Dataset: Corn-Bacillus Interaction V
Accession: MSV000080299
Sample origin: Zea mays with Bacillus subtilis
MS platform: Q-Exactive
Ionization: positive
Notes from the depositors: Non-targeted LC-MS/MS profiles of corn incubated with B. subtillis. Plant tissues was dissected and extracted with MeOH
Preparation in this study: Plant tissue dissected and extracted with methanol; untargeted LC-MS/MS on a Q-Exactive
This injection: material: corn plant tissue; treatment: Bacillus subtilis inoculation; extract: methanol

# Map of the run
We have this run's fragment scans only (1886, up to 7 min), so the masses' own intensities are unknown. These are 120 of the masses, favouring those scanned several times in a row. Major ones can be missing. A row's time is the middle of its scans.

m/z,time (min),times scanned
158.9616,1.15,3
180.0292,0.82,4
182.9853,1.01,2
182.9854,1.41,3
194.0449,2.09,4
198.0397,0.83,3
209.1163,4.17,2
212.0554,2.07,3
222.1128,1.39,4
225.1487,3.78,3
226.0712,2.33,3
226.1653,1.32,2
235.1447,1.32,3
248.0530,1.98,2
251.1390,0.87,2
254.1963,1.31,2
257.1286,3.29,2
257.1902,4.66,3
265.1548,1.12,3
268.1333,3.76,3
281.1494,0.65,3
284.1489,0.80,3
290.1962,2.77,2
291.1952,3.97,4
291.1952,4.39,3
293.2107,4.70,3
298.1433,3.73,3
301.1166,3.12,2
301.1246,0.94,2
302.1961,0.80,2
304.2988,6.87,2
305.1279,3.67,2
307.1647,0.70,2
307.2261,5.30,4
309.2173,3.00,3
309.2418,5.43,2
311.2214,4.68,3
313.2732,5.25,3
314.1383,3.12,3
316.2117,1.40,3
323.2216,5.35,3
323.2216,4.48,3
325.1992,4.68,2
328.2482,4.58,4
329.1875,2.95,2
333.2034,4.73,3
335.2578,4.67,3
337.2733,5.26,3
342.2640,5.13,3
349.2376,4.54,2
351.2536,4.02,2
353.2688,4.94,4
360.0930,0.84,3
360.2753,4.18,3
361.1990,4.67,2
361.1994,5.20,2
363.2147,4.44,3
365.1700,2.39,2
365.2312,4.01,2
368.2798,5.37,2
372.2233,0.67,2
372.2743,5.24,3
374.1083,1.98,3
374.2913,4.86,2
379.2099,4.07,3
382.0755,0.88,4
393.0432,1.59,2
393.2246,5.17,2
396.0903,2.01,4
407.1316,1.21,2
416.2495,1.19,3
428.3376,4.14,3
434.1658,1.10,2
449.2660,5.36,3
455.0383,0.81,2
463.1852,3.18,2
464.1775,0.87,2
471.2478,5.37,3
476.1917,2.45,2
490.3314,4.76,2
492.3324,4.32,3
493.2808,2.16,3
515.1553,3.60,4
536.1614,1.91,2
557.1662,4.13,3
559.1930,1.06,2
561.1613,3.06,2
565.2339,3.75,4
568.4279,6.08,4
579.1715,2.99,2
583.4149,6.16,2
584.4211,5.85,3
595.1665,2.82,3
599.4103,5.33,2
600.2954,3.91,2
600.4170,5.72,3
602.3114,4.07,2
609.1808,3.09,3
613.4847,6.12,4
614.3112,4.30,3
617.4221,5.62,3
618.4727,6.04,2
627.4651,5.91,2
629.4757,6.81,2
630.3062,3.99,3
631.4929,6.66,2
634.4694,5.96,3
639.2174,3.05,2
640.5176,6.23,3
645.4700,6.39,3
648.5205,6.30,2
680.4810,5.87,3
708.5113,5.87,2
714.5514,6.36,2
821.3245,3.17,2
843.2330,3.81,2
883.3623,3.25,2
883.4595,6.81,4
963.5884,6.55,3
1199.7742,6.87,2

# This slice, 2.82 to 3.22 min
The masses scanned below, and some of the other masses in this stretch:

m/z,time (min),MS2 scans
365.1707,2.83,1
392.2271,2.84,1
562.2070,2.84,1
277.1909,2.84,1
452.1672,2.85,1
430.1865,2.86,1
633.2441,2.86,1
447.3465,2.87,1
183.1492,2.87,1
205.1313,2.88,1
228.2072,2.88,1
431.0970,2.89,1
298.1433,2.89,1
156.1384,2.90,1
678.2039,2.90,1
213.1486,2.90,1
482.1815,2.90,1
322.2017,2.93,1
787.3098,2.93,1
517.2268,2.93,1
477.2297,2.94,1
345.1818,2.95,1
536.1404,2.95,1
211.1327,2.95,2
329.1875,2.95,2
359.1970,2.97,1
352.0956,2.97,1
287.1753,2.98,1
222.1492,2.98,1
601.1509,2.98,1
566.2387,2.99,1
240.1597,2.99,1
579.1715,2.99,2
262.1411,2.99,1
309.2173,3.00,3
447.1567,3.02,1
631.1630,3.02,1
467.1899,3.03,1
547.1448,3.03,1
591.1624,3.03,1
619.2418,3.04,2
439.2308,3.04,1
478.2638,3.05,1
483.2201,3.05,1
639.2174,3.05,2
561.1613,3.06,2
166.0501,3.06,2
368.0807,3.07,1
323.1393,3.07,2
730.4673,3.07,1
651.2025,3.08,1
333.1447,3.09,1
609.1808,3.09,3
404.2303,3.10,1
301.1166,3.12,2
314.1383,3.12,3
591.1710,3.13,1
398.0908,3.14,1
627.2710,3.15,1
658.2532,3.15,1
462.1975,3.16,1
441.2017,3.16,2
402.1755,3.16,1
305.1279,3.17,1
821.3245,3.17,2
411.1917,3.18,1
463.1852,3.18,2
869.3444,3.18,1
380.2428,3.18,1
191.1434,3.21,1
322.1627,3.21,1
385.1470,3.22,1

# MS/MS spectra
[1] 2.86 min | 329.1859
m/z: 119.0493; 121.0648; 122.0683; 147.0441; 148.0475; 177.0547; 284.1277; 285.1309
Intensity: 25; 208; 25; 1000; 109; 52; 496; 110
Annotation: Ion formula C19H25N2O3+; adduct and structure open. Estimated probability 0.99.
Peak assignments:
121.0648 C8H9O+
147.0441 C9H7O2+
177.0547 C10H9O3+
284.1277 C17H18NO3+

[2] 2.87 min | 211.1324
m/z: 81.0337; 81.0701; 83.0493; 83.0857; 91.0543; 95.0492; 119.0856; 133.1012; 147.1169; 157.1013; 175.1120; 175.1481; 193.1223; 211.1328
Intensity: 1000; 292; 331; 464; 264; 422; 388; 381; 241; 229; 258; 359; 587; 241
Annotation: Ion formula C12H19O3+; adduct and structure open. Estimated probability 1.00.
Peak assignments:
81.0337 C5H5O+
81.0701 C6H9+
83.0493 C5H7O+
83.0857 C6H11+
91.0543 C7H7+
95.0492 C6H7O+
119.0856 C9H11+
133.1012 C10H13+
147.1169 C11H15+
157.1013 C12H13+
175.1120 C12H15O+
193.1223 C12H17O2+
211.1328 C12H19O3+ (precursor)

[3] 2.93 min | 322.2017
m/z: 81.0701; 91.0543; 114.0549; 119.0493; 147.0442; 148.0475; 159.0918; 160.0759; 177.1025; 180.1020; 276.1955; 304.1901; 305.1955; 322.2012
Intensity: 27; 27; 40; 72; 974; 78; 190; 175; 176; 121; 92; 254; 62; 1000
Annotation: Ion formula C18H28NO4+; adduct and structure open. A better scan would help confirm this. Estimated probability 0.97.
Peak assignments:
114.0549 C5H8NO2+
119.0493 C8H7O+
147.0442 C9H7O2+
160.0759 C10H10NO+
180.1020 C10H14NO2+
276.1955 C17H26NO2+
304.1901 C18H26NO3+
322.2012 C18H28NO4+ (precursor)

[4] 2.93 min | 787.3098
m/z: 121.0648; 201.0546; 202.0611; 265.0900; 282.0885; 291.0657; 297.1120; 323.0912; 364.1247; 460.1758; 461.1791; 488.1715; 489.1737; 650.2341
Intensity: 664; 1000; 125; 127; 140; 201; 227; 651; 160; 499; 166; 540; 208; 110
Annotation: Ion C42H47N2O13+, likely [M+H]+ of C42H46N2O13; structure open. Estimated probability 0.91. Class: Lignan glycosides.
Peak assignments:
121.0648 C8H9O+
201.0546 C12H9O3+
265.0900 C20H11N+•
282.0885 C17H14O4+•
297.1120 C18H17O4+
323.0912 C19H15O5+
364.1247 C14H22NO10+
460.1758 C27H26NO6+
488.1715 C28H26NO7+
650.2341 C35H38O12+•

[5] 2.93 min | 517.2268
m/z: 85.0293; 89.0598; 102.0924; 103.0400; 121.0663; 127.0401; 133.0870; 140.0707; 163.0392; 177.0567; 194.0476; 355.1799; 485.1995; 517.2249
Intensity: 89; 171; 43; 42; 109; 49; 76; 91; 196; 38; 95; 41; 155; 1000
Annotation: Neutral losses: CH4O to 485.1995. By mass alone: 140.0707 C7H10NO2+, 89.0598 C4H9O2+, 85.0293 C4H5O2+. Possible markers: 89.0598 (polyethylene glycol unit).

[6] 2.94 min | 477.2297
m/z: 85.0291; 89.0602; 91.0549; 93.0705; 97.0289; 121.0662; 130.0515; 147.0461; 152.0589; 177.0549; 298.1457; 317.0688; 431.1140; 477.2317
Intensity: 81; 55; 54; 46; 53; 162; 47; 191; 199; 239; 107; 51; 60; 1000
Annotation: Tentative composition C20H38NaO11+. This ion alone may not settle the call.

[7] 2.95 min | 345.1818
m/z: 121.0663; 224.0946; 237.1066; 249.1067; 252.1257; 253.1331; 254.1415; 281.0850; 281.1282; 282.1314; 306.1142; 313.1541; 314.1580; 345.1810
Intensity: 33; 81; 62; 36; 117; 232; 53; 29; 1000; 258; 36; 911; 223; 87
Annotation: Ion C19H25N2O4+, likely [M+H]+ of C19H24N2O4; structure open. Estimated probability 0.86.
Peak assignments:
252.1257 C16H16N2O+•
253.1331 C16H17N2O+
281.1282 C17H17N2O2+
313.1541 C18H21N2O3+
345.1810 C19H25N2O4+ (precursor)

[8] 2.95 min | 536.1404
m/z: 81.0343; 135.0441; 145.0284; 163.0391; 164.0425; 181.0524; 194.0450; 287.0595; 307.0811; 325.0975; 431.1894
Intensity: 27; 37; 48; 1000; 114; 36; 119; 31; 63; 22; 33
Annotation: Ion C24H26NO13+, likely [M+NH4]+ of C24H22O13; structure open. Estimated probability 0.86.
Peak assignments:
145.0284 C9H5O2+
163.0391 C9H7O3+
194.0450 C9H8NO4+
307.0811 C15H15O7+

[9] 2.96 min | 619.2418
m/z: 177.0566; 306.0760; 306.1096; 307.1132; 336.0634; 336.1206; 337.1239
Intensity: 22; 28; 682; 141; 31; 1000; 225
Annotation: Tentative composition C35H36N2NaO7+. Estimated probability 0.58.
Peak assignments:
306.1096 C17H17NNaO3+
336.1206 C18H19NNaO4+

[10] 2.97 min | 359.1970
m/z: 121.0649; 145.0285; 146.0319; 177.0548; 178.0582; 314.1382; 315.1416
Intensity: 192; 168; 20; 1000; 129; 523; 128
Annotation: Neutral losses: C2H7N to 314.1382. Candidate ion formulas, none certain: C20H27N2O4+, score 0.75. If right, neutral C20H26N2O4, [M+H]+. Under C20H27N2O4+: assigned ions: 314.1382 C18H20NO4+, 177.0548 C10H9O3+, 145.0285 C9H5O2+, 121.0649 C8H9O+.

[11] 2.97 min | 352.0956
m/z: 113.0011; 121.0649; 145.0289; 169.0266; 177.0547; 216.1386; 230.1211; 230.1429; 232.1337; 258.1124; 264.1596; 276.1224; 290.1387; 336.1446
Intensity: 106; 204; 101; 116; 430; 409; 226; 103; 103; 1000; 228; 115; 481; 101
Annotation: By mass alone: 121.0649 C8H9O+.

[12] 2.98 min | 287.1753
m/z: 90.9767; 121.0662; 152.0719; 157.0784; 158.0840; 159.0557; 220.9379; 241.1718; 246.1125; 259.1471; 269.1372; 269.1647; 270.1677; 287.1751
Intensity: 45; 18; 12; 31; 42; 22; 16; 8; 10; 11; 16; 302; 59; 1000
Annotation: Tentative composition C17H23N2O2+. Estimated probability 0.51.
Peak assignments:
158.0840 C10H10N2+•
159.0557 C9H7N2O+
269.1647 C17H21N2O+
287.1751 C17H23N2O2+ (precursor)

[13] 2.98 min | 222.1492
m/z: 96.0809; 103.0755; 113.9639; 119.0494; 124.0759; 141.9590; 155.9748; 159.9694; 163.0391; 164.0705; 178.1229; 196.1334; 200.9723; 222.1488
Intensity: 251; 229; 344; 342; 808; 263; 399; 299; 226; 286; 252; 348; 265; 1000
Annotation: Ion formula C13H20NO2+; adduct and structure open. This ion alone may not settle the call.

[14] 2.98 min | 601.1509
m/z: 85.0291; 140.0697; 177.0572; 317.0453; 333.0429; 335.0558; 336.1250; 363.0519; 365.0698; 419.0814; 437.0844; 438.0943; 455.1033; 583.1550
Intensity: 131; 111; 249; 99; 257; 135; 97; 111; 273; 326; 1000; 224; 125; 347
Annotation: Tentatively Vitexin-2''-O-rhamnoside, CC1OC(OC2C(c3c(O)cc(O)c4c(=O)cc(-c5ccc(O)cc5)oc34)OC(CO)C(O)C2O)C(O)C(O)C1O or a related isomer (C27H30O14, [M+Na]+). Estimated probability 0.60. Class: Flavonoids.
Ranked candidates for C27H30O14 [M+Na]+:
Vitexin-2''-O-rhamnoside, CC1OC(OC2C(c3c(O)cc(O)c4c(=O)cc(-c5ccc(O)cc5)oc34)OC(CO)C(O)C2O)C(O)C(O)C1O: 0.13
none of these: 0.87
Peak assignments:
85.0291 C4H5O2+
333.0429 C10H14NaO11+
335.0558 C19H11O6+
363.0519 C11H16NaO12+
437.0844 C21H18NaO9+
438.0943 C21H19NaO9+•

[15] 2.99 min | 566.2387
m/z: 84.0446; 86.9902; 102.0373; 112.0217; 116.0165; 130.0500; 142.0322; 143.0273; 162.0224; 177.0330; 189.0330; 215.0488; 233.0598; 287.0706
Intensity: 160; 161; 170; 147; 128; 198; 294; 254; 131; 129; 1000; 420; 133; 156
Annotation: Tentative composition C23H40N3O11S+. Estimated probability 0.56.
Peak assignments:
84.0446 C4H6NO+
86.9902 C3H3OS+
102.0373 C4H8NS+
112.0217 C5H6NS+
116.0165 C4H6NOS+
130.0500 C5H8NO3+
142.0322 C6H8NOS+
143.0273 C5H7N2OS+
162.0224 C5H8NO3S+

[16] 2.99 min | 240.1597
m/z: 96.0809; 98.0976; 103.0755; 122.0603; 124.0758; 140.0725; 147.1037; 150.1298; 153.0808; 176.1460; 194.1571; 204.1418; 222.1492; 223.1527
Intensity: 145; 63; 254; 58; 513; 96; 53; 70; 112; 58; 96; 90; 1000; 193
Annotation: Ion C13H22NO3+, likely [M+H]+ of C13H21NO3; structure open. A better scan would help confirm this. Estimated probability 0.79.
Peak assignments:
96.0809 C6H10N+
103.0755 C5H11O2+
122.0603 C7H8NO+
124.0758 C7H10NO+
222.1492 C13H20NO2+

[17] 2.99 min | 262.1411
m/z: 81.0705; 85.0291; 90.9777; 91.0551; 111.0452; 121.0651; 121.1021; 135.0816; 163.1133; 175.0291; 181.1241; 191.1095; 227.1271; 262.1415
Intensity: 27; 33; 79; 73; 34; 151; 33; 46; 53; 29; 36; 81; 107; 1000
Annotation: Comes out with scan 16, and the two masses fit one molecule, C13H21NO3, as [M+H]+ there and [M+Na]+ here. The ion is then C13H21NNaO3+.

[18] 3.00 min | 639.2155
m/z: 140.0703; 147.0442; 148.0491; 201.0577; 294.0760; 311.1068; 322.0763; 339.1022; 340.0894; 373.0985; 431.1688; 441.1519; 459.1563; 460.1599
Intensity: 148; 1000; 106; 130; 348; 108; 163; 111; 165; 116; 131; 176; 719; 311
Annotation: Candidate ion formulas, none certain: C27H35N4O14+, score 0.09.

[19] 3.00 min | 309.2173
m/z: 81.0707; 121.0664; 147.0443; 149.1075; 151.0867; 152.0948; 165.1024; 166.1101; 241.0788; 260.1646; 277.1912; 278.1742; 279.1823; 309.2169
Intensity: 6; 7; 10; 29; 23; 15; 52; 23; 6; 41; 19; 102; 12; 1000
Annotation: Tentative composition C17H29N2O3+. A better scan would help confirm this. Estimated probability 0.77.
Peak assignments:
81.0707 C6H9+
147.0443 C9H7O2+
149.1075 C9H13N2+
151.0867 C8H11N2O+
152.0948 C8H12N2O+•
165.1024 C9H13N2O+
166.1101 C9H14N2O+•
260.1646 C16H22NO2+
277.1912 C16H25N2O2+
278.1742 C16H24NO3+
279.1823 C16H25NO3+•
309.2169 C17H29N2O3+ (precursor)

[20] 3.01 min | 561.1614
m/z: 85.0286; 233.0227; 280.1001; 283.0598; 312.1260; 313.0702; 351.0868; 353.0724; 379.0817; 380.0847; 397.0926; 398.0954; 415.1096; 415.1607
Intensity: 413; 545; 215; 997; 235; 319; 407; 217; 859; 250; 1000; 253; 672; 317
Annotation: Likely cassiaoccidentalin A, CC1OC(c2c(O)cc3oc(-c4ccc(O)cc4)cc(=O)c3c2O)C(OC2OC(C)C(O)C(O)C2O)C(=O)C1O or a close isomer (C27H28O13, [M+H]+). Estimated probability 0.76. Class: Flavonoids.
Peak assignments:
85.0286 C4H5O2+
283.0598 C16H11O5+
313.0702 C17H13O6+
351.0868 C20H15O6+
353.0724 C12H17O12+
379.0817 C21H15O7+
397.0926 C21H17O8+

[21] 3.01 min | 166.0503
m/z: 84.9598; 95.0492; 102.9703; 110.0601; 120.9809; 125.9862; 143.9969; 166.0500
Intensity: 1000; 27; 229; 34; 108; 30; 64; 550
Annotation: Probably not a sample metabolite as such: calcium adduct ion, CaC2H12N3O3+. Estimated probability 0.59.

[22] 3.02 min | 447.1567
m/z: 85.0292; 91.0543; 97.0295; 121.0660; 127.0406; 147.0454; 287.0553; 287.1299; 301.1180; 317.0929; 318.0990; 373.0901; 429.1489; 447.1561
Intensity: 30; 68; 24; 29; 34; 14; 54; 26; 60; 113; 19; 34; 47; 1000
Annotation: Tentative composition C20H28N2NaO6S+. Estimated probability 0.51.
Peak assignments:
85.0292 C4H5O2+
91.0543 C7H7+
287.0553 C10H16NaO6S+
317.0929 C14H18N2NaO3S+
447.1561 C20H28N2NaO6S+ (precursor)

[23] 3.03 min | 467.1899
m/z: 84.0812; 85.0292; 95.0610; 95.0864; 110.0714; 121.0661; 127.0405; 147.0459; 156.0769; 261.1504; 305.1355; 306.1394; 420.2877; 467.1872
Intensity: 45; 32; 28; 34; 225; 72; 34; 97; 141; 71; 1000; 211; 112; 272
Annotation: Ion C21H32NaO10+, likely [M+Na]+ of C21H32O10; structure open. A better scan would help confirm this. Estimated probability 0.88.
Peak assignments:
305.1355 C15H22NaO5+
467.1872 C21H32NaO10+ (precursor)

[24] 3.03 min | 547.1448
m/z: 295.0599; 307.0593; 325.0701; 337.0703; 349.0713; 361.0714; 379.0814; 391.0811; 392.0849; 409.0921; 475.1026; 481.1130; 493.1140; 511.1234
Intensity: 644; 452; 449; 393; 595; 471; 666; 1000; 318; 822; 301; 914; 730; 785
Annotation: Ion formula C26H27O13+; adduct and structure open. Estimated probability 1.00. Class: Flavonoids.
Peak assignments:
295.0599 C17H11O5+
307.0593 C18H11O5+
325.0701 C18H13O6+
337.0703 C19H13O6+
349.0713 C20H13O6+
379.0814 C21H15O7+
409.0921 C22H17O8+
475.1026 C26H19O9+
481.1130 C25H21O10+
493.1140 C26H21O10+
511.1234 C26H23O11+

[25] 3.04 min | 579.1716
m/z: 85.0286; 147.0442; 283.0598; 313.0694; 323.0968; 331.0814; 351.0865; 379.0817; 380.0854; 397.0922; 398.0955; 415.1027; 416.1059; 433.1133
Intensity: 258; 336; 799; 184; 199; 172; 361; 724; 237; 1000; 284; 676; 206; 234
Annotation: Tentatively isovitexin 2''-O-rhamnoside, CC1OC(OC2C(c3c(O)cc4oc(-c5ccc(O)cc5)cc(=O)c4c3O)OC(CO)C(O)C2O)C(O)C(O)C1O or a related isomer (C27H30O14, [M+H]+). Estimated probability 0.70.
Peak assignments:
85.0286 C4H5O2+
147.0442 C9H7O2+
283.0598 C16H11O5+
313.0694 C17H13O6+
323.0968 C12H19O10+
331.0814 C17H15O7+
351.0865 C20H15O6+
397.0922 C21H17O8+
415.1027 C21H19O9+
433.1133 C21H21O10+

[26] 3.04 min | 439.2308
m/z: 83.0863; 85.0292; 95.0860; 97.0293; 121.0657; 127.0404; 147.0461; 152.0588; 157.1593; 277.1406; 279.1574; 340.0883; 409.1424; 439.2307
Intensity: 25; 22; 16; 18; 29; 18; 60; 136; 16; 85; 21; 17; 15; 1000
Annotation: By mass alone: 157.1593 C10H21O+, 97.0293 C5H5O2+, 95.0860 C7H11+, 85.0292 C4H5O2+, 83.0863 C6H11+.

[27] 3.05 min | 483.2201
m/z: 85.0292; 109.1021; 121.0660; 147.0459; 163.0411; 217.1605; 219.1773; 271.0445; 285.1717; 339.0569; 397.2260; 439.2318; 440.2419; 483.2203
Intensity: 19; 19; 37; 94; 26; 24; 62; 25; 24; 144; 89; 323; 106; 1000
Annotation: Tentative composition C22H36NaO10+. A better scan would help confirm this.

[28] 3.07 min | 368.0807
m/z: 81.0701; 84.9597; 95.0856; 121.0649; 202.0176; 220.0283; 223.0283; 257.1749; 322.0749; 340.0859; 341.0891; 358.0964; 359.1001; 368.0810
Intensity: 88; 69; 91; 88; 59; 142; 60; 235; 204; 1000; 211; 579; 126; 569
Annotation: Neutral losses: CO to 340.0859, CH2O2 to 322.0749. By mass alone: 121.0649 C8H9O+, 95.0856 C7H11+, 81.0701 C6H9+.

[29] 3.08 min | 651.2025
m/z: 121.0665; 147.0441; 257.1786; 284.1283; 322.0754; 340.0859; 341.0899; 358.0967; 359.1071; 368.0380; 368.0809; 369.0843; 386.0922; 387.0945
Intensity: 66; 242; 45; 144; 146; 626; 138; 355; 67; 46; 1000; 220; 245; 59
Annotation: Candidate ion formulas, none certain: C29H35N2O15+, score 0.37.

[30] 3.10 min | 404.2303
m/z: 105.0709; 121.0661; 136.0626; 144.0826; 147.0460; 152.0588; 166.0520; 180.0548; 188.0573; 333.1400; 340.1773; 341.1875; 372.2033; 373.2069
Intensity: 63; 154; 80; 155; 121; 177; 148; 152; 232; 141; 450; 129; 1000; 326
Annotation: Neutral losses: CH4O to 372.2033.

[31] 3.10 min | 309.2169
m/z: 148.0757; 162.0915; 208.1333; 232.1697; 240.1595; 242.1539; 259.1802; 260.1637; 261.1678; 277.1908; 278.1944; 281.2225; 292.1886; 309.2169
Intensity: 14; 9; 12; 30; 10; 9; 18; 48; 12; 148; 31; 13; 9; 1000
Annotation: Tentative composition C17H29N2O3+. A better scan would help confirm this. Estimated probability 0.71.
Peak assignments:
148.0757 C9H10NO+
162.0915 C10H12NO+
208.1333 C12H18NO2+
232.1697 C15H22NO+
240.1595 C13H22NO3+
242.1539 C16H20NO+
259.1802 C16H23N2O+
260.1637 C16H22NO2+
277.1908 C16H25N2O2+
281.2225 C16H29N2O2+
309.2169 C17H29N2O3+ (precursor)

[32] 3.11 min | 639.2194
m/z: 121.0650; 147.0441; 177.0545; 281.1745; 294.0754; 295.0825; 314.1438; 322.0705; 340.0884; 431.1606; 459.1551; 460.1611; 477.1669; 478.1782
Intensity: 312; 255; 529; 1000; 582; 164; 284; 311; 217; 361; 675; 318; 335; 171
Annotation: Neutral losses: C6H10O5 to 477.1669, C6H12O6 to 459.1551. By mass alone: 121.0650 C8H9O+. Candidate ion formulas, none certain: C32H35N2O12+, score 0.09.

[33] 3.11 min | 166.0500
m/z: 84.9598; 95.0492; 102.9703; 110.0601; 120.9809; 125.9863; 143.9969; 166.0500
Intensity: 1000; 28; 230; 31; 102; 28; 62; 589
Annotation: Probably not a sample metabolite as such: calcium adduct ion, CaC2H12N3O3+. Estimated probability 0.59.

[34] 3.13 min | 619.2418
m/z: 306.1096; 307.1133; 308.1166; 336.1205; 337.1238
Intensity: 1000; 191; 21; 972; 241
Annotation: Tentative composition C35H36N2NaO7+. Estimated probability 0.58.
Peak assignments:
306.1096 C17H17NNaO3+
336.1205 C18H19NNaO4+

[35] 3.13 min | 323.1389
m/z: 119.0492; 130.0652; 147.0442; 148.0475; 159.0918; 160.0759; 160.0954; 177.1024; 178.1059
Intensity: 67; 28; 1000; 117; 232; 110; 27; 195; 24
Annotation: N-(p-Coumaroyl) serotonin, O=C(C=Cc1ccc(O)cc1)NCCc1c[nH]c2ccc(O)cc12; C19H18N2O3, [M+H]+. No standard was run. Estimated probability 0.93. Class: Indoles and derivatives.
Ranked candidates for C19H18N2O3 [M+H]+:
N-(p-Coumaroyl) serotonin, O=C(C=Cc1ccc(O)cc1)NCCc1c[nH]c2ccc(O)cc12: 0.93
none of these: 0.07
Peak assignments:
119.0492 C8H7O+
147.0442 C9H7O2+ coumaroyl acylium
159.0918 C10H11N2+
160.0759 C10H10NO+
177.1024 C10H13N2O+

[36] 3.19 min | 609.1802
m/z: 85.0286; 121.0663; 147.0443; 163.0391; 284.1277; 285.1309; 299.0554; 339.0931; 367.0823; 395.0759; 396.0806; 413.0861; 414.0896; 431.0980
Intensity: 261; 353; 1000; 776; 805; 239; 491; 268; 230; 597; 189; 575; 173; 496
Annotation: Ion C28H33O15+, likely [M+H]+ of C28H32O15; structure open. A better scan would help confirm this. Estimated probability 0.91.
Peak assignments:
85.0286 C4H5O2+
147.0443 C9H7O2+
163.0391 C9H7O3+
299.0554 C16H11O6+
339.0931 C12H19O11+
367.0823 C20H15O7+
413.0861 C21H17O9+
431.0980 C21H19O10+

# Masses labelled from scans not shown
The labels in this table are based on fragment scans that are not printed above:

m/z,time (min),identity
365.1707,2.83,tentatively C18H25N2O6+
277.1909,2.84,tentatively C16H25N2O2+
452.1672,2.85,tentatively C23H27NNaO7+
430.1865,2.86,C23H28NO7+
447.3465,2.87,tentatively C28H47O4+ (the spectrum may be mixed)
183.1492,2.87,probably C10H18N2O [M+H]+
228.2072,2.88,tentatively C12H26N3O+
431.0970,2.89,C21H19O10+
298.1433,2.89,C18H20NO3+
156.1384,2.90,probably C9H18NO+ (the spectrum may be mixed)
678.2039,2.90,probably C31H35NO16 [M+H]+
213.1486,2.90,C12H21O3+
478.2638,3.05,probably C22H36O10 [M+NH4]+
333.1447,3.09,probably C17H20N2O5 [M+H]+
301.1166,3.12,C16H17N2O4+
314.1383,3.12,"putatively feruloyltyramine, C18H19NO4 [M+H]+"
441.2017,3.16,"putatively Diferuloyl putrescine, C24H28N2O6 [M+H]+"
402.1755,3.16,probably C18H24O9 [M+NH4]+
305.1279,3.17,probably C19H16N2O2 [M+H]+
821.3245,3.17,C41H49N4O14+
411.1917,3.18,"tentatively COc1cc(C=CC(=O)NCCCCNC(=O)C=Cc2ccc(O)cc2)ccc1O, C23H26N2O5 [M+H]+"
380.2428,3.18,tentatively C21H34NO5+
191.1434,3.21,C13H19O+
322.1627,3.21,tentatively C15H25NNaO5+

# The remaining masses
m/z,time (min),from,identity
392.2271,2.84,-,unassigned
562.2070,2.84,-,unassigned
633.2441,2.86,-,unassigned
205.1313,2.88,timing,probably [M+Na]+ of the molecule that gives 183.1492 (C10H18N2O)
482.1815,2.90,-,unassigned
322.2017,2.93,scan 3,probably C18H28NO4+
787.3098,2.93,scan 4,probably C42H46N2O13 [M+H]+
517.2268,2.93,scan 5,unassigned
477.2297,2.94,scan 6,tentatively C20H38NaO11+
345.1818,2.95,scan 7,probably C19H24N2O4 [M+H]+
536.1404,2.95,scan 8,probably C24H22O13 [M+NH4]+
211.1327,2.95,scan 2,C12H19O3+
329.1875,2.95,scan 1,C19H25N2O3+
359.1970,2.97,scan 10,unassigned
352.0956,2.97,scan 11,unassigned
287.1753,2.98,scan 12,tentatively C17H23N2O2+
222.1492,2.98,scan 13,probably C13H20NO2+
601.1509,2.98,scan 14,"tentatively Vitexin-2''-O-rhamnoside or an isomer, C27H30O14 [M+Na]+"
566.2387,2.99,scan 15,tentatively C23H40N3O11S+
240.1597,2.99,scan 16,probably C13H21NO3 [M+H]+
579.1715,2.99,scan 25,"tentatively isovitexin 2''-O-rhamnoside or an isomer, C27H30O14 [M+H]+"
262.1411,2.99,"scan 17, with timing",probably [M+Na]+ of the molecule that gives 240.1597 (C13H21NO3)
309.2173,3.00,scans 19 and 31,tentatively C17H29N2O3+
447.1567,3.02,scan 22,tentatively C20H28N2NaO6S+
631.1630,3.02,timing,probably [M+Na]+ of the molecule that gives 609.1808 (C28H32O15)
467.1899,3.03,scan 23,probably C21H32O10 [M+Na]+
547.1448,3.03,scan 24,C26H27O13+
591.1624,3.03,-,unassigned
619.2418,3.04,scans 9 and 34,tentatively C35H36N2NaO7+
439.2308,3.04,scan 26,unassigned
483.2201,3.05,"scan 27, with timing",probably [M+Na]+ of the molecule that gives 478.2638 (C22H36O10)
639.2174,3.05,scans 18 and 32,unassigned
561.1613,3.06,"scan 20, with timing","likely cassiaoccidentalin A or an isomer, C27H28O13 [M+H]+, though it may just be [M+H-H2O]+ of the molecule that gives 579.1715 (tentatively isovitexin 2''-O-rhamnoside or an isomer)"
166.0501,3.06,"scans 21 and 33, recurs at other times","probably a calcium adduct ion (perhaps background, or a peak's tail)"
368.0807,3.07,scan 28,unassigned
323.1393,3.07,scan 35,"N-(p-Coumaroyl) serotonin, C19H18N2O3 [M+H]+"
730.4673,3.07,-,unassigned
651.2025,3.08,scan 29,unassigned
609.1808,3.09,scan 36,probably C28H32O15 [M+H]+
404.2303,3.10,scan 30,unassigned
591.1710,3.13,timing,probably [M+H-H2O]+ of the molecule that gives 609.1808 (C28H32O15)
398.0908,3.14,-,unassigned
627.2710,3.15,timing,probably [2M+H]+ of the molecule that gives 314.1383 (putatively feruloyltyramine)
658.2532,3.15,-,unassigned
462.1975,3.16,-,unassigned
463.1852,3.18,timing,probably [M+Na]+ of the molecule that gives 441.2017 (putatively Diferuloyl putrescine)
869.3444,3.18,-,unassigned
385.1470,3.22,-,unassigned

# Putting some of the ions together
- At 2.87 min, 2 masses probably come from one molecule, C10H18N2O: 183.1492 [M+H]+ and 205.1313 [M+Na]+.
- At 2.99 min, 2 masses probably come from one molecule, C13H21NO3: 240.1597 [M+H]+ and 262.1411 [M+Na]+.
- At 3.05 min, 2 masses probably come from one molecule, C22H36O10: 478.2638 [M+NH4]+ and 483.2201 [M+Na]+.
- At 3.09 min, 3 masses probably come from one molecule, C28H32O15: 609.1808 [M+H]+, 631.1630 [M+Na]+ and 591.1710 [M+H-H2O]+.
- At 3.12 min, 2 masses probably come from one molecule, putatively feruloyltyramine (C18H19NO4): 314.1383 [M+H]+ and 627.2710 [2M+H]+.
- At 3.16 min, 2 masses probably come from one molecule, putatively Diferuloyl putrescine (C24H28N2O6): 441.2017 [M+H]+ and 463.1852 [M+Na]+.